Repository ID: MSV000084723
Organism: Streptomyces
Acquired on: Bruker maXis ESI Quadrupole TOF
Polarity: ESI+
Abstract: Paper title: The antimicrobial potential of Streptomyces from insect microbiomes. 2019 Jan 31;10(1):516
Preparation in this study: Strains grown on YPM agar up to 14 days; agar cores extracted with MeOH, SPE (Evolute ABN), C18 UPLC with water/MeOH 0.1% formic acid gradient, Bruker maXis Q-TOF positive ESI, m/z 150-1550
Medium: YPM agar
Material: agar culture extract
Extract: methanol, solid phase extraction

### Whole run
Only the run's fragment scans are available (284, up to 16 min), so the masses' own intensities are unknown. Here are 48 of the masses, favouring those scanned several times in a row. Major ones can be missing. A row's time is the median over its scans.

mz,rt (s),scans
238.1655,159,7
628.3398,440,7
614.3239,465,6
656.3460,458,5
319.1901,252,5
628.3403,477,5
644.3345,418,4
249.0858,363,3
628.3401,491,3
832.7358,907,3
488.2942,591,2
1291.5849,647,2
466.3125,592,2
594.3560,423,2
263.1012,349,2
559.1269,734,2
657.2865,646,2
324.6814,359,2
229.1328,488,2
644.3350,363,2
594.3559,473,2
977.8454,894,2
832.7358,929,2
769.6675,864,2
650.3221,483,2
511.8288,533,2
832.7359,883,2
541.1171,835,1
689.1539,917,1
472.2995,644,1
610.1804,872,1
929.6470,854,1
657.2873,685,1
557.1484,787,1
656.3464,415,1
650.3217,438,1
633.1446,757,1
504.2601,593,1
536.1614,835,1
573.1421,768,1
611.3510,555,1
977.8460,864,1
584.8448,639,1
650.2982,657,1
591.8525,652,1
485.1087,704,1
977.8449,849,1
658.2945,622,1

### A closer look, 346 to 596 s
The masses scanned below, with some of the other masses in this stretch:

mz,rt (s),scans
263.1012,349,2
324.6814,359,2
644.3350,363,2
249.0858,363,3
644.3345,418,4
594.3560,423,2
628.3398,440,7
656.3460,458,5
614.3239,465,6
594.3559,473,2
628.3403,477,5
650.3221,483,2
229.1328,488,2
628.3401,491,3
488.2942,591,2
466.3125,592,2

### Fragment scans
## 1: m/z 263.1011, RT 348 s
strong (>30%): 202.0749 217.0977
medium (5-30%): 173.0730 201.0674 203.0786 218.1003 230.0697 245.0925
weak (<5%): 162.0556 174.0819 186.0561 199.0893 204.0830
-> Ion C13H15N2O4+, likely [M+H]+ of C13H14N2O4; structure open.
Peak formulas, by exact mass: 173.0730: C10H9N2O+ loss of C3H6O3 | 186.0561: C11H8NO2+ loss of C2H7NO2 | 201.0674: C11H9N2O2+ loss of C2H6O2 | 217.0977: C12H13N2O2+ loss of CH2O2 | 245.0925: C13H13N2O3+ loss of H2O

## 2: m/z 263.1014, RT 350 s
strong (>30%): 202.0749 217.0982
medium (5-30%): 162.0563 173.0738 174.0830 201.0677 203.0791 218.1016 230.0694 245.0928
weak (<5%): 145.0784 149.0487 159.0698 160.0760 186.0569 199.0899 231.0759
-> Ion C13H15N2O4+, likely [M+H]+ of C13H14N2O4; structure open.
Peak formulas, by exact mass: 160.0760: C10H10NO+ | 162.0563: C9H8NO2+ | 186.0569: C11H8NO2+ loss of C2H7NO2 | 201.0677: C11H9N2O2+ loss of C2H6O2 | 217.0982: C12H13N2O2+ loss of CH2O2 | 245.0928: C13H13N2O3+ loss of H2O

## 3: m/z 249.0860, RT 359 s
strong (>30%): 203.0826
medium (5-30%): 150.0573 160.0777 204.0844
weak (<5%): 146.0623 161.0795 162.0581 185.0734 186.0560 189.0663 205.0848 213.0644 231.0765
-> Ion C12H13N2O4+, likely [M+H]+ of C12H12N2O4; structure open. Class: Diazanaphthalenes.
Peak formulas, by exact mass: 150.0573: C8H8NO2+ loss of C4H5NO2 | 160.0777: C10H10NO+ loss of C2H3NO3 | 203.0826: C11H11N2O2+ loss of CH2O2 | 231.0765: C12H11N2O3+ loss of H2O

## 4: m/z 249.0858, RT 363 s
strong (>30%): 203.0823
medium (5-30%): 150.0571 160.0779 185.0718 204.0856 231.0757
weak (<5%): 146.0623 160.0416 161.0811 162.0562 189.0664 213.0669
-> Ion C12H13N2O4+, likely [M+H]+ of C12H12N2O4; structure open. Class: Diazanaphthalenes.
Peak formulas, by exact mass: 150.0571: C8H8NO2+ loss of C4H5NO2 | 160.0779: C10H10NO+ loss of C2H3NO3 | 162.0562: C9H8NO2+ loss of C3H5NO2 | 185.0718: C11H9N2O+ loss of CH2O2 + H2O | 203.0823: C11H11N2O2+ loss of CH2O2 | 231.0757: C12H11N2O3+ loss of H2O

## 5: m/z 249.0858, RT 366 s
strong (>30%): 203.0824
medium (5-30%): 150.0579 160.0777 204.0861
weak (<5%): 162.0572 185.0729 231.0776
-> Ion C12H13N2O4+, likely [M+H]+ of C12H12N2O4; structure open. Class: Diazanaphthalenes.
Peak formulas, by exact mass: 160.0777: C10H10NO+ loss of C2H3NO3 | 162.0572: C9H8NO2+ loss of C3H5NO2 | 203.0824: C11H11N2O2+ loss of CH2O2 | 231.0776: C12H11N2O3+ loss of H2O

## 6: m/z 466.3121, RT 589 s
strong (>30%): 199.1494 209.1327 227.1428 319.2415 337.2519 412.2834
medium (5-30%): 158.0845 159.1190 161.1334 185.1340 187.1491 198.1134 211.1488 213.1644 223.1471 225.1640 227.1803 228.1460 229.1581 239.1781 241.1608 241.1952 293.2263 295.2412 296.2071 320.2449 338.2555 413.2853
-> Level 3: C26H43NO6 | [M+H]+ | glycocholic acid or isomer | CC(CCC(=O)NCC(=O)O)C1CCC2C3C(O)CC4CC(O)CCC4(C)C3CC(O)C12C. Class: Steroids and steroid derivatives.
Peak formulas, by exact mass: 159.1190: C12H15+ | 161.1334: C12H17+ | 185.1340: C14H17+ | 187.1491: C14H19+ | 199.1494: C15H19+ | 209.1327: C16H17+ | 211.1488: C16H19+ | 213.1644: C16H21+ | 223.1471: C17H19+ | 225.1640: C17H21+ | 227.1428: C16H19O+ | 227.1803: C17H23+ | 229.1581: C16H21O+ | 239.1781: C18H23+ | 241.1608: C17H21O+ | 241.1952: C18H25+ | 319.2415: C24H31+ | 337.2519: C24H33O+ | 412.2834: C26H38NO3+ loss of 3 H2O

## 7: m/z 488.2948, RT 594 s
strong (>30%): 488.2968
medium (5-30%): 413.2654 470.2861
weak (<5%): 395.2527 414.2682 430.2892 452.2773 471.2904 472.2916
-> Elutes with scan 6, and together they fit one molecule, C26H43NO6, as [M+H]+ there and [M+Na]+ here. [M+Na]+ of C26H43NO6; probably glycocholic acid, CC(CCC(=O)NCC(=O)O)C1CCC2C3C(O)CC4CC(O)CCC4(C)C3CC(O)C12C or a near isomer. Class: Steroids and steroid derivatives.
Structure candidates for C26H43NO6 [M+Na]+, most likely first: glycocholic acid, CC(CCC(=O)NCC(=O)O)C1CCC2C3C(O)CC4CC(O)CCC4(C)C3CC(O)C12C, p=39% | CC(CCC(=O)NCC(=O)O)C1CCC2C3CC(O)C4CC(O)CCC4(C)C3CC(O)C12C, p=11% | CC(CCC(=O)NCC(=O)O)C1CCC2C3(O)CCC4CC(O)CCC4(C)C3CC(O)C12C, p=5% | something else, p=45%
Peak formulas, by exact mass: 395.2527: C24H36NaO3+ loss of C2H7NO3 | 413.2654: C24H38NaO4+ loss of C2H5NO2 | 430.2892: C24H41NNaO4+ loss of C2H2O2 | 470.2861: C26H41NNaO5+ loss of H2O | 488.2968: C26H43NNaO6+ (precursor)

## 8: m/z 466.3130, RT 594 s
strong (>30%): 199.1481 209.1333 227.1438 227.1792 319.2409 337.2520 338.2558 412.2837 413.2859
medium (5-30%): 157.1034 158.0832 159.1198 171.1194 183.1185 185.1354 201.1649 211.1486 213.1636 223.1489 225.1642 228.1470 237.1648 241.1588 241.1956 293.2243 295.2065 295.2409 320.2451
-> Comes out with scan 7, and together they fit one molecule, C26H43NO6, as [M+Na]+ there and [M+H]+ here. C26H43NO6, [M+H]+: glycocholic acid or an isomer (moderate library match). C1CC2(C)C(CC1O)CC(O)C1C2CC(O)C2(C)C(C(C)CCC(=O)NCC(=O)O)CCC12. (Lipids and lipid-like molecules / Steroids and steroid derivatives).
Peak formulas, by exact mass: 157.1034: C12H13+ | 158.0832: C7H12NO3+ | 171.1194: C13H15+ | 183.1185: C14H15+ | 199.1481: C15H19+ | 201.1649: C15H21+ | 209.1333: C16H17+ | 211.1486: C16H19+ | 213.1636: C16H21+ | 223.1489: C17H19+ | 225.1642: C17H21+ | 227.1438: C16H19O+ | 227.1792: C17H23+ | 237.1648: C18H21+ | 241.1588: C17H21O+ | 241.1956: C18H25+ | 319.2409: C24H31+ | 337.2520: C24H33O+ | 412.2837: C26H38NO3+ loss of 3 H2O

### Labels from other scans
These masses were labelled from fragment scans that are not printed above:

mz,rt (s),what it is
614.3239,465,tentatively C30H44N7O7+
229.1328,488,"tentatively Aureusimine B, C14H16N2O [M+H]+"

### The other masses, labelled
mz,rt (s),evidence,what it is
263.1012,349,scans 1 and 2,probably C13H14N2O4 [M+H]+
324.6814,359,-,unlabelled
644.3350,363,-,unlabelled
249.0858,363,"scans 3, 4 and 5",probably C12H12N2O4 [M+H]+
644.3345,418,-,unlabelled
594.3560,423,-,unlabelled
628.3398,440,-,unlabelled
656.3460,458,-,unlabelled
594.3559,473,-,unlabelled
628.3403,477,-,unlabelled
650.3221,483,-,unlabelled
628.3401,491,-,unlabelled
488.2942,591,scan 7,"likely glycocholic acid or an isomer, C26H43NO6 [M+Na]+"
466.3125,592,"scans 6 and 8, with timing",probably [M+H]+ of the molecule that gives 488.2942 (likely glycocholic acid or an isomer)

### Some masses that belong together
- At 591 s, 2 masses probably come from one molecule, likely glycocholic acid or an isomer (C26H43NO6): 488.2942 [M+Na]+ and 466.3125 [M+H]+.